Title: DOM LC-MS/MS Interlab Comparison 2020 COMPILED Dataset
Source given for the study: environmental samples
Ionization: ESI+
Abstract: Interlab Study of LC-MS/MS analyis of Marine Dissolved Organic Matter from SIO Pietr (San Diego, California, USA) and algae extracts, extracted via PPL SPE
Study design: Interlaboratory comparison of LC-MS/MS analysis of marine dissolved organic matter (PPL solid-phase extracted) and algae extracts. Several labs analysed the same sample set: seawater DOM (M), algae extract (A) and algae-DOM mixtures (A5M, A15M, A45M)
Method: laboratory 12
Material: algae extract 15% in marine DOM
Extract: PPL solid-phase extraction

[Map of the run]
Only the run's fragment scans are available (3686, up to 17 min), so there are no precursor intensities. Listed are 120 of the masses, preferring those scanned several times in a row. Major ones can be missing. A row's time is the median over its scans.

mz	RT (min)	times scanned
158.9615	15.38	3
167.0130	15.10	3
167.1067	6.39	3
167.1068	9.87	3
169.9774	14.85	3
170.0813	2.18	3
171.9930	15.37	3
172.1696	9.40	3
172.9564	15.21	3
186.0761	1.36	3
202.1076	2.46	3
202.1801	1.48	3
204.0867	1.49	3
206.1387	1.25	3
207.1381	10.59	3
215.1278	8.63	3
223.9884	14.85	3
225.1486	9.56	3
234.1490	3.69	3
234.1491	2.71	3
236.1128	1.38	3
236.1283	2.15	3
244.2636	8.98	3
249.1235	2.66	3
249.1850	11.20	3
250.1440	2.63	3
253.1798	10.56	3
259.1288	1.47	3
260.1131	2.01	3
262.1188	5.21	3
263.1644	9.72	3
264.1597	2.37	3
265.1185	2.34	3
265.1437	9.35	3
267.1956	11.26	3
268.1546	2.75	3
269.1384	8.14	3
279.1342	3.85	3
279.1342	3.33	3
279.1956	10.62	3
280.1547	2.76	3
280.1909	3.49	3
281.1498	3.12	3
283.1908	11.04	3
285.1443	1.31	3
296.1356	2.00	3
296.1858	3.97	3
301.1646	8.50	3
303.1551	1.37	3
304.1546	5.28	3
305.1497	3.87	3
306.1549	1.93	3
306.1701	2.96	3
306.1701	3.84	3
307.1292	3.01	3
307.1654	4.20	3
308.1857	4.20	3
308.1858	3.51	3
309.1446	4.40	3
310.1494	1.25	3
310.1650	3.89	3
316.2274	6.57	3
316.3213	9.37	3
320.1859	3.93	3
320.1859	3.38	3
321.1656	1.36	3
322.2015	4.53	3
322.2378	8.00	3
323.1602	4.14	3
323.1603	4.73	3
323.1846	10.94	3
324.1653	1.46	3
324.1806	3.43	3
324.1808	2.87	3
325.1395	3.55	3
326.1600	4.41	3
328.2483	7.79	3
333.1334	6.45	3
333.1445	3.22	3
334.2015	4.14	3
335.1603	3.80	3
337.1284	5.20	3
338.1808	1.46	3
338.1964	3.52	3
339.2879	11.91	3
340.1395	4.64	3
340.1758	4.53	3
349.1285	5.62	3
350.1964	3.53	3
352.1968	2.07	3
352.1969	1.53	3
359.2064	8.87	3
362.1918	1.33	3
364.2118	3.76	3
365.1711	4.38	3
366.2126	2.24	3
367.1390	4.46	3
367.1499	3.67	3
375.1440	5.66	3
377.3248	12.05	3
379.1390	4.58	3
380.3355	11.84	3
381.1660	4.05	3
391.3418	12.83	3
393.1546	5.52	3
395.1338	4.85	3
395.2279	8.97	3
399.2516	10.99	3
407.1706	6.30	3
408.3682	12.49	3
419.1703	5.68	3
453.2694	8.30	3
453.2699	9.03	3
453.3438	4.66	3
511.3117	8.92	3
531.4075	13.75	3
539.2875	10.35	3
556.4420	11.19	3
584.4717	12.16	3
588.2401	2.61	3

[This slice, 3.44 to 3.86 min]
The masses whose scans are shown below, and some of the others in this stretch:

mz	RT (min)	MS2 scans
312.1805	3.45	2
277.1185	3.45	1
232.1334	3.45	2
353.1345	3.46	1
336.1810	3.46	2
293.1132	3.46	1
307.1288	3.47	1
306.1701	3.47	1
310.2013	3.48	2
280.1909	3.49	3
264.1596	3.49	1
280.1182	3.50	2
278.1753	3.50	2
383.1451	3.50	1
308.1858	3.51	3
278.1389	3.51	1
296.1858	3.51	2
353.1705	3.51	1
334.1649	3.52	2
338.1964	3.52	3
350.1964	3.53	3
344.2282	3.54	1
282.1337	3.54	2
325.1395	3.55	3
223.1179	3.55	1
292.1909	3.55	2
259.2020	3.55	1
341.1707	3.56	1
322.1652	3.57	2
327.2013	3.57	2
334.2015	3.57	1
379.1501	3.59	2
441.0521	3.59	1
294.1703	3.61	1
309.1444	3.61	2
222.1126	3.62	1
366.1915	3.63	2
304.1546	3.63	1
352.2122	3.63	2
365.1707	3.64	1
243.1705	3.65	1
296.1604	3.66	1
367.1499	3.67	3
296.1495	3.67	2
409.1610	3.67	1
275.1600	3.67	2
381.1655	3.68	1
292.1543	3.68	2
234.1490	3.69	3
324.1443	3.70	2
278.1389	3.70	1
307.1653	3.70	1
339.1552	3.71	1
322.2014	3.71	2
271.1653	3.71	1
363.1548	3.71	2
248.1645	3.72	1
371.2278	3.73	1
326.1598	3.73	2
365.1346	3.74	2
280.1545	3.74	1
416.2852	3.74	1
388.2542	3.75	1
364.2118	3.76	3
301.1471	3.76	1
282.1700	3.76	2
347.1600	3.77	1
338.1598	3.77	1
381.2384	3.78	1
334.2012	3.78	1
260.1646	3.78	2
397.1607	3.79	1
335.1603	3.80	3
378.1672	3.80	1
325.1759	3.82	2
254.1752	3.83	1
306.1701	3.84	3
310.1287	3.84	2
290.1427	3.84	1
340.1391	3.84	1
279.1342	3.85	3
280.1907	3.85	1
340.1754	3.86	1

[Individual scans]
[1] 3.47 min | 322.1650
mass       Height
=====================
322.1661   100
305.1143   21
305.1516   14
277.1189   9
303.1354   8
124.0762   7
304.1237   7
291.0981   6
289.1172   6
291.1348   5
Likely metal adduct ion. (p = 0.53)

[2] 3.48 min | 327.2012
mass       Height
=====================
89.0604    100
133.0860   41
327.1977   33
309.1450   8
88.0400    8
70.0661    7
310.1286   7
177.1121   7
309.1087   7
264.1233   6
Likely heptaethylene glycol, OCCOCCOCCOCCOCCOCCOCCO or a close isomer (C14H30O8, [M+H]+). (p = 0.77).
Peaks: 89.0604 C4H9O2+ | 177.1121 C8H17O4+
Possible structures for C14H30O8 [M+H]+ (probability): heptaethylene glycol, OCCOCCOCCOCCOCCOCCOCCO 12% | something else 88%

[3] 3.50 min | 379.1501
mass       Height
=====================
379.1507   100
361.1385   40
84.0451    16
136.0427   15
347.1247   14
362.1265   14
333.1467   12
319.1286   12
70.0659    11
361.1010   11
Ion formula probably C18H23N2O7+. A better scan would help confirm this. (p = 0.89).
Peaks: 70.0659 C4H8N+ | 84.0451 C4H6NO+ | 319.1286 C16H19N2O5+ (loss of C2H4O2) | 333.1467 C17H21N2O5+ (loss of CH2O2) | 347.1247 C17H19N2O6+ (loss of CH4O) | 379.1507 precursor

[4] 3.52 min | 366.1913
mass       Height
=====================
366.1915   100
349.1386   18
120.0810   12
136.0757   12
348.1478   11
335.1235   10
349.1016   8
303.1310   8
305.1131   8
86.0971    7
By mass alone: 120.0810 C8H10N+, 86.0971 C5H12N+.

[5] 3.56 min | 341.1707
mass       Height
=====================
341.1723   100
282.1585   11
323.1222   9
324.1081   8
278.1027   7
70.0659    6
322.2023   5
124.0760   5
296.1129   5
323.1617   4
Ion formula probably C16H25N2O6+. (p = 0.52).
Peaks: 70.0659 C4H8N+ | 124.0760 C7H10NO+ | 278.1027 C14H16NO5+ | 282.1585 C14H22N2O4+• | 296.1129 C14H18NO6+ (loss of C2H7N) | 323.1617 C16H23N2O5+ (loss of H2O) | 341.1723 precursor

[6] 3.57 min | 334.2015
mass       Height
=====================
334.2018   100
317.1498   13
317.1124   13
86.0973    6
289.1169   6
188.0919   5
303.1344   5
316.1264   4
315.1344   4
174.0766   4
Ion formula probably C19H28NO4+. A better scan would help confirm this.

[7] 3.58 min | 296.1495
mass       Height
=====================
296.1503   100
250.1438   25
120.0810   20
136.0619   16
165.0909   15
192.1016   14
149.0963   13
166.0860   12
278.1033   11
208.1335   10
Ion C15H22NO5+, likely [M+H]+ of C15H21NO5; structure open. (p = 0.92).
Peaks: 120.0810 C8H10N+ | 149.0963 C10H13O+ | 165.0909 C10H13O2+ | 166.0860 C9H12NO2+ | 192.1016 C11H14NO2+ | 208.1335 C12H18NO2+ (loss of C3H4O3) | 250.1438 C14H20NO3+ (loss of CH2O2) | 296.1503 precursor

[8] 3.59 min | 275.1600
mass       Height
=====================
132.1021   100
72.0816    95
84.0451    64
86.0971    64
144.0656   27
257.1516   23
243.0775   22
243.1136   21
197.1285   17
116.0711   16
Ion C12H23N2O5+, likely [M+H]+ of C12H22N2O5; structure open. (p = 0.94).
Peaks: 72.0816 C4H10N+ | 84.0451 C4H6NO+ | 86.0971 C5H12N+ | 116.0711 C5H10NO2+ | 132.1021 C6H14NO2+ | 144.0656 C6H10NO3+ | 197.1285 C10H17N2O2+ (loss of C2H6O3)
Possible structures for C12H22N2O5 [M+H]+ (probability): COC(=O)C(N)CCC(=O)NC(C(=O)OC)C(C)C (in silico) 14% | something else 86%

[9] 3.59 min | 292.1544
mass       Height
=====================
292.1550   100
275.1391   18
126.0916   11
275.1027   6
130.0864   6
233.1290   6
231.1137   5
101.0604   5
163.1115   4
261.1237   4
Ion C16H22NO4+, likely [M+H]+ of C16H21NO4; structure open. A better scan would help confirm this. (p = 0.71).
Peaks: 101.0604 C5H9O2+ | 126.0916 C7H12NO+ | 130.0864 C6H12NO2+ | 163.1115 C11H15O+ | 292.1550 precursor

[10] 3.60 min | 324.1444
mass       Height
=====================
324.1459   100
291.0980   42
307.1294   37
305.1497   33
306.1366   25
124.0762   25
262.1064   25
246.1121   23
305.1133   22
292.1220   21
Composition C16H22NO6+; not identified further. A better scan would help confirm this.

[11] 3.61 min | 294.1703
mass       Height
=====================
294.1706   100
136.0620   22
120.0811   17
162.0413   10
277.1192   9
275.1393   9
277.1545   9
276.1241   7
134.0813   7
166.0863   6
Composition C16H24NO4+; not identified further. A better scan would help confirm this.

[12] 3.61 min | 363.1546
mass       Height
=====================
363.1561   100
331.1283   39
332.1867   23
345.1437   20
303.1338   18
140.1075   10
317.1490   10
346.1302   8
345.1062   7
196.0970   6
Ion formula probably C18H23N2O6+. A better scan would help confirm this.

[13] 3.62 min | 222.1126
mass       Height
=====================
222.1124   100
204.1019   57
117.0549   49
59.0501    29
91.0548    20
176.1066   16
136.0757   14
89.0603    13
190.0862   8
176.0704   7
Ion C12H16NO3+, likely [M+H]+ of C12H15NO3; structure open. (p = 0.90).
Peaks: 59.0501 C3H7O+ | 91.0548 C7H7+ | 117.0549 C5H9O3+ | 136.0757 C8H10NO+ (loss of C4H6O2) | 176.0704 C10H10NO2+ (loss of C2H6O) | 176.1066 C11H14NO+ (loss of CH2O2) | 190.0862 C11H12NO2+ (loss of CH4O) | 204.1019 C12H14NO2+ (loss of H2O) | 222.1124 precursor

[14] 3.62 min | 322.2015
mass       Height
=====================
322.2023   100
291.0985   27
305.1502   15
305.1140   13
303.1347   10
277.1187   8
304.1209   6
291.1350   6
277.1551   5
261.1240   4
Ion formula probably C18H28NO4+.

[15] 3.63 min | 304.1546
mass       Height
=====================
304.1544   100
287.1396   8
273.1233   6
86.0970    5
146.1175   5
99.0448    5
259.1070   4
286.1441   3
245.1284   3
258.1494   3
Ion C17H22NO4+, likely [M+H]+ of C17H21NO4; structure open. (p = 0.80).
Peaks: 86.0970 C5H12N+ | 99.0448 C5H7O2+ | 146.1175 C7H16NO2+ | 258.1494 C16H20NO2+ (loss of CH2O2) | 286.1441 C17H20NO3+ (loss of H2O) | 304.1544 precursor

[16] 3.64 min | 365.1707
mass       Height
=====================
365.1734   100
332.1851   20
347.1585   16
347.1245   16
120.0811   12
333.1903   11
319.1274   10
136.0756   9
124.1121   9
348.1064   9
Composition C18H25N2O6+; not identified further. A better scan would help confirm this.

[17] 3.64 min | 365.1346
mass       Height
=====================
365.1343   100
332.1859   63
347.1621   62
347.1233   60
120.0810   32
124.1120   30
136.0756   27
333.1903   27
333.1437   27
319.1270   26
Ion formula probably C17H21N2O7+.

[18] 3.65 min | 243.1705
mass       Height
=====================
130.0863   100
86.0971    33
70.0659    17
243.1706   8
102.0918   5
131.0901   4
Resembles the [M+H]+ spectrum of H-Ile-Pro-OH (CCC(C)C(N)C(=O)N1CCCC1C(=O)O, m/z 229.1547); the precursor differs by +CH2. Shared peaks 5, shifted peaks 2. Formula C12H22N2O3, [M+H]+. Likely change: one more CH2 (methylated form or homolog).
Peaks: 70.0659 C4H8N+ | 86.0971 C5H12N+ | 130.0863 C6H12NO2+ | 243.1706 precursor

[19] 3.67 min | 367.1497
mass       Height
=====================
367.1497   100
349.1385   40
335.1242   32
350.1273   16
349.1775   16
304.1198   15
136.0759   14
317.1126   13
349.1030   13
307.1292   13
Ion C17H23N2O7+, likely [M+H]+ of C17H22N2O7; structure open. A better scan would help confirm this. (p = 0.71).
Peaks: 136.0759 C8H10NO+ | 304.1198 C16H18NO5+ (loss of CH5NO2) | 307.1292 C15H19N2O5+ (loss of C2H4O2) | 335.1242 C16H19N2O6+ (loss of CH4O) | 367.1497 precursor

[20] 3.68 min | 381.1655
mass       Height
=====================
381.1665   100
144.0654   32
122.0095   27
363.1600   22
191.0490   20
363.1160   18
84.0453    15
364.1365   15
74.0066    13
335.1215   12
By mass alone: 144.0654 C6H10NO3+, 84.0453 C4H6NO+.

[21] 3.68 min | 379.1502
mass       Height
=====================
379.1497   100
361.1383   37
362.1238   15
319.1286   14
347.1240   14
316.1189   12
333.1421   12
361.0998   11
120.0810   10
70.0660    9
Ion formula probably C18H23N2O7+. This spectrum alone may not be enough to confirm it. (p = 0.65).
Peaks: 70.0660 C4H8N+ | 120.0810 C8H10N+ | 316.1189 C17H18NO5+ (loss of CH5NO2) | 319.1286 C16H19N2O5+ (loss of C2H4O2) | 347.1240 C17H19N2O6+ (loss of CH4O) | 362.1238 C18H20NO7+ (loss of NH3) | 379.1497 precursor

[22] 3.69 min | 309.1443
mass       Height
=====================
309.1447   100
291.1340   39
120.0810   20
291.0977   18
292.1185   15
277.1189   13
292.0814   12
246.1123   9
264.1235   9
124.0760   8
Ion C15H21N2O5+, likely [M+H]+ of C15H20N2O5; structure open. (p = 0.79).
Peaks: 120.0810 C8H10N+ | 124.0760 C7H10NO+ | 246.1123 C14H16NO3+ (loss of CH5NO2) | 264.1235 C14H18NO4+ (loss of CH3NO) | 277.1189 C14H17N2O4+ (loss of CH4O) | 291.1340 C15H19N2O4+ (loss of H2O) | 292.1185 C15H18NO5+ (loss of NH3) | 309.1447 precursor

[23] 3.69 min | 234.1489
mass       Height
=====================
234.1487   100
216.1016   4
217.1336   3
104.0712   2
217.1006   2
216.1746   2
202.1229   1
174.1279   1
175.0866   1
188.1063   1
Ion formula probably C14H20NO2+.

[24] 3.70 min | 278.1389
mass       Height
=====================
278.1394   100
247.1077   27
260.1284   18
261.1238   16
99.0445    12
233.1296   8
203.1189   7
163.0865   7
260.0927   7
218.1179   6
Ion C15H20NO4+, likely [M+H]+ of C15H19NO4; structure open.

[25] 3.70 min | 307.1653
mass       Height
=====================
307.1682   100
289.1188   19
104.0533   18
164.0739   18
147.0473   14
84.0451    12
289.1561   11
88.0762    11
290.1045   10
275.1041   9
Neutral losses: H2O to 289.1561. By mass alone: 88.0762 C4H10NO+, 84.0451 C4H6NO+.

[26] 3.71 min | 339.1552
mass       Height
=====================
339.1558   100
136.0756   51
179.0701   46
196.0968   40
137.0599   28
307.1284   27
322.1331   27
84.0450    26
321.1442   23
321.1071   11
Tentatively COC(=O)C(N)CCC(=O)NC(Cc1ccc(O)cc1)C(=O)OC or a related isomer (C16H22N2O6, [M+H]+). (p = 0.52). Class: Carboxylic acids and derivatives.
Peaks: 84.0450 C4H6NO+ | 136.0756 C8H10NO+ | 137.0599 C8H9O2+ | 179.0701 C10H11O3+ | 196.0968 C10H14NO3+ | 339.1558 precursor
Possible structures for C16H22N2O6 [M+H]+ (probability): COC(=O)C(N)CCC(=O)NC(Cc1ccc(O)cc1)C(=O)OC 24% | something else 76%

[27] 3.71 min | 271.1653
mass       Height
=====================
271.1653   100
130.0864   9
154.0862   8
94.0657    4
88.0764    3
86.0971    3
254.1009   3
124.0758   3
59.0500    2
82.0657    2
Ion formula probably C13H23N2O4+. (p = 0.83).
Peaks: 59.0500 C3H7O+ | 82.0657 C5H8N+ | 86.0971 C5H12N+ | 88.0764 C4H10NO+ | 94.0657 C6H8N+ | 124.0758 C7H10NO+ | 130.0864 C6H12NO2+ | 154.0862 C8H12NO2+ | 271.1653 precursor

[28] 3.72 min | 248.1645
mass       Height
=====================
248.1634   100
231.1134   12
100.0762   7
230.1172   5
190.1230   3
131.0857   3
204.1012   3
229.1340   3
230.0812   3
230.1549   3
Neutral losses: H2O to 230.1549. By mass alone: 131.0857 C10H11+, 100.0762 C5H10NO+.

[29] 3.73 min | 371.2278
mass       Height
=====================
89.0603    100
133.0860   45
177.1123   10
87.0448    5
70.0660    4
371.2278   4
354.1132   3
Likely Octaethylene glycol, OCCOCCOCCOCCOCCOCCOCCOCCO (C16H34O9, [M+H]+). (p = 0.89). Class: Organooxygen compounds.
Peaks: 87.0448 C4H7O2+ | 89.0603 C4H9O2+ | 177.1123 C8H17O4+ | 371.2278 precursor
Possible structures for C16H34O9 [M+H]+ (probability): Octaethylene glycol, OCCOCCOCCOCCOCCOCCOCCOCCO 89% | something else 11%

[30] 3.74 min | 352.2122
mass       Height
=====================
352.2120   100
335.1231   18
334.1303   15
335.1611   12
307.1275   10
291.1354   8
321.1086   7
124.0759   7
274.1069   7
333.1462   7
Ion formula probably C19H30NO5+. This ion alone may not settle the call.

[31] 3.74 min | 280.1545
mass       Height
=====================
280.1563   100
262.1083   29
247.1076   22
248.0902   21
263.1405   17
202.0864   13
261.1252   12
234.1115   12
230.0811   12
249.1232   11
Ion formula probably C15H22NO4+.

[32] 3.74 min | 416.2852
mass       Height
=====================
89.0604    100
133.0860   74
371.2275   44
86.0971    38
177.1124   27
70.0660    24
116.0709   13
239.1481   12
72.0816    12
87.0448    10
Ion formula probably C18H42NO9+. (p = 0.88).
Peaks: 87.0448 C4H7O2+ | 89.0604 C4H9O2+ | 177.1124 C8H17O4+ | 371.2275 C16H35O9+ (loss of C2H7N)

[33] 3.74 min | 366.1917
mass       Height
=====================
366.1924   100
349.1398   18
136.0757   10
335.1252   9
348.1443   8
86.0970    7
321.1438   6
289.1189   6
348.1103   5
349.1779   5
By mass alone: 86.0970 C5H12N+.

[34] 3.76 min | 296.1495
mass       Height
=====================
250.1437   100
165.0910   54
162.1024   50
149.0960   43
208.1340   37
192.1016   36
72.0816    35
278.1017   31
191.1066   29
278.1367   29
Neutral losses: CH2O2 to 250.1437. By mass alone: 72.0816 C4H10N+.

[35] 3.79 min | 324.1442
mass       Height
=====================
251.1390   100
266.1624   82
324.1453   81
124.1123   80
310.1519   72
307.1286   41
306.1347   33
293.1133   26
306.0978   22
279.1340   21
Ion formula probably C16H22NO6+. A better scan would help confirm this.

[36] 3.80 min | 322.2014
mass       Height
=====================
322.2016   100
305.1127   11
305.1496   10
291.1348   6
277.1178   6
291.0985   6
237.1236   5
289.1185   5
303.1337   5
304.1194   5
Ion formula probably C18H28NO4+. A better scan would help confirm this.

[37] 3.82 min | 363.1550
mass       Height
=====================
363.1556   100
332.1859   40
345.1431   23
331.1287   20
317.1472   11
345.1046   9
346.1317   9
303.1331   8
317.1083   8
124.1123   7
Ion formula probably C18H23N2O6+. A better scan would help confirm this. (p = 0.82).
Peaks: 124.1123 C8H14N+ | 331.1287 C17H19N2O5+ (loss of CH4O) | 363.1556 precursor

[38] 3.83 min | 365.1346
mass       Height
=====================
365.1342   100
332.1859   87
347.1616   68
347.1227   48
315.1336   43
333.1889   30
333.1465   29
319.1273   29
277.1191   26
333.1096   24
Ion formula probably C17H21N2O7+.

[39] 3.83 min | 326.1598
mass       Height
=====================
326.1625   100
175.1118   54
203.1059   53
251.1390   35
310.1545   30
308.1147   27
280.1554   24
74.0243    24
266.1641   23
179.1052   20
Ion C16H24NO6+, likely [M+H]+ of C16H23NO6; structure open. (p = 0.79).
Peaks: 74.0243 C2H4NO2+ | 175.1118 C12H15O+ | 280.1554 C15H22NO4+ (loss of CH2O2) | 326.1625 precursor

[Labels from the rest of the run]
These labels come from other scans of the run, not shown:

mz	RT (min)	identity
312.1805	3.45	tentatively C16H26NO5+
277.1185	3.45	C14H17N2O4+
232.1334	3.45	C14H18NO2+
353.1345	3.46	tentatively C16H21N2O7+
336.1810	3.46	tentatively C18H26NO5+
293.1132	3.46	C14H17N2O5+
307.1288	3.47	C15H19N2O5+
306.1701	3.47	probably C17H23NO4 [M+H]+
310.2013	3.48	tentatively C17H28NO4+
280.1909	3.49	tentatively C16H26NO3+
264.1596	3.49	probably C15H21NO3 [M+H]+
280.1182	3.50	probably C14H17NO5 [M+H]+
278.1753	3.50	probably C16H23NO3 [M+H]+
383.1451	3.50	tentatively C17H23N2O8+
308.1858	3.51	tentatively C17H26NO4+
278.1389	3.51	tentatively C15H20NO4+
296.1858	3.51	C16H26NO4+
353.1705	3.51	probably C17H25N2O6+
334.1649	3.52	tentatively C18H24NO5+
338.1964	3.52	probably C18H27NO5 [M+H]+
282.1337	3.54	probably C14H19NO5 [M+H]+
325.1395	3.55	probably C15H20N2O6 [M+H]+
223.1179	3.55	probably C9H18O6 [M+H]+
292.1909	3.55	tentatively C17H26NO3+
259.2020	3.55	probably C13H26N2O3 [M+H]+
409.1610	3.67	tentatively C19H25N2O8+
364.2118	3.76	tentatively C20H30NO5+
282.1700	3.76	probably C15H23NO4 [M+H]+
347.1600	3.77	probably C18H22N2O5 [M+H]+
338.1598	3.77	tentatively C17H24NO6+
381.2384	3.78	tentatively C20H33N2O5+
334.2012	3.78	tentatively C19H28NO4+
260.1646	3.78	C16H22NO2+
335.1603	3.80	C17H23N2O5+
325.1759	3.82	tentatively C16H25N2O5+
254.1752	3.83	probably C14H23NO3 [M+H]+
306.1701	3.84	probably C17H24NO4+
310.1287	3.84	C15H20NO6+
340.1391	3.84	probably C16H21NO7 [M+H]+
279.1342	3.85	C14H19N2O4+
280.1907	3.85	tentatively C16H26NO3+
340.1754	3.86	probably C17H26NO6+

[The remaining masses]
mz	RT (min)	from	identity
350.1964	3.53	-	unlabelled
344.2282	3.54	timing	probably [M+NH4]+ of the molecule that gives 327.2013 (likely heptaethylene glycol or an isomer), usually a lab contaminant
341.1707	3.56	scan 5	tentatively C16H25N2O6+
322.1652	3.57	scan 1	probably a metal adduct ion
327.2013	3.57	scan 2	likely heptaethylene glycol or an isomer, C14H30O8 [M+H]+, usually a lab contaminant
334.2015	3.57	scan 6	tentatively C19H28NO4+
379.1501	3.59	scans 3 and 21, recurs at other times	tentatively C18H23N2O7+ (perhaps background, or a peak's tail)
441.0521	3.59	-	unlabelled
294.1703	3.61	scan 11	probably C16H24NO4+
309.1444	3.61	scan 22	probably C15H20N2O5 [M+H]+
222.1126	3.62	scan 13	probably C12H15NO3 [M+H]+
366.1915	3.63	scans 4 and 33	unlabelled
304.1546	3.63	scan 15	probably C17H21NO4 [M+H]+
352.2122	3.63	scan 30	tentatively C19H30NO5+
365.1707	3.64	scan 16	probably C18H25N2O6+
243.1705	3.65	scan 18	probably C12H22N2O3 [M+H]+
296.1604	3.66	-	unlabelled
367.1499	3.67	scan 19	probably C17H22N2O7 [M+H]+
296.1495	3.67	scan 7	probably C15H21NO5 [M+H]+
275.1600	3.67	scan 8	probably C12H22N2O5 [M+H]+
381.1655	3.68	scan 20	unlabelled
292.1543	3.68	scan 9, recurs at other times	probably C16H21NO4 [M+H]+ (perhaps background, or a peak's tail)
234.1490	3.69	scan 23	tentatively C14H20NO2+
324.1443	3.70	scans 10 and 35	probably C16H22NO6+
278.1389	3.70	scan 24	probably C15H19NO4 [M+H]+
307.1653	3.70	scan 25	unlabelled
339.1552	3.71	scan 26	tentatively COC(=O)C(N)CCC(=O)NC(Cc1ccc(O)cc1)C(=O)OC or an isomer, C16H22N2O6 [M+H]+
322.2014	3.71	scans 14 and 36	tentatively C18H28NO4+
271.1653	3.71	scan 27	tentatively C13H23N2O4+
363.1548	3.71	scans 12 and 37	tentatively C18H23N2O6+
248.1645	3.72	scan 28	unlabelled
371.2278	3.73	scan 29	likely Octaethylene glycol, C16H34O9 [M+H]+, usually a lab contaminant
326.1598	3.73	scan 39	probably C16H23NO6 [M+H]+
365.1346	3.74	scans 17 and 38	tentatively C17H21N2O7+
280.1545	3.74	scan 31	tentatively C15H22NO4+
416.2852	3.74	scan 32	tentatively C18H42NO9+
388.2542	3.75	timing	probably [M+NH4]+ of the molecule that gives 371.2278 (likely Octaethylene glycol), usually a lab contaminant
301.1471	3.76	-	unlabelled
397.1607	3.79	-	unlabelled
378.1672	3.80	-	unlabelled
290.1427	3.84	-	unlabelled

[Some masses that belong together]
- At 3.57 min, 2 masses probably come from one molecule, likely heptaethylene glycol or an isomer (C14H30O8), usually a lab contaminant: 327.2013 [M+H]+ and 344.2282 [M+NH4]+.
- At 3.73 min, 2 masses probably come from one molecule, likely Octaethylene glycol (C16H34O9), usually a lab contaminant: 371.2278 [M+H]+ and 388.2542 [M+NH4]+.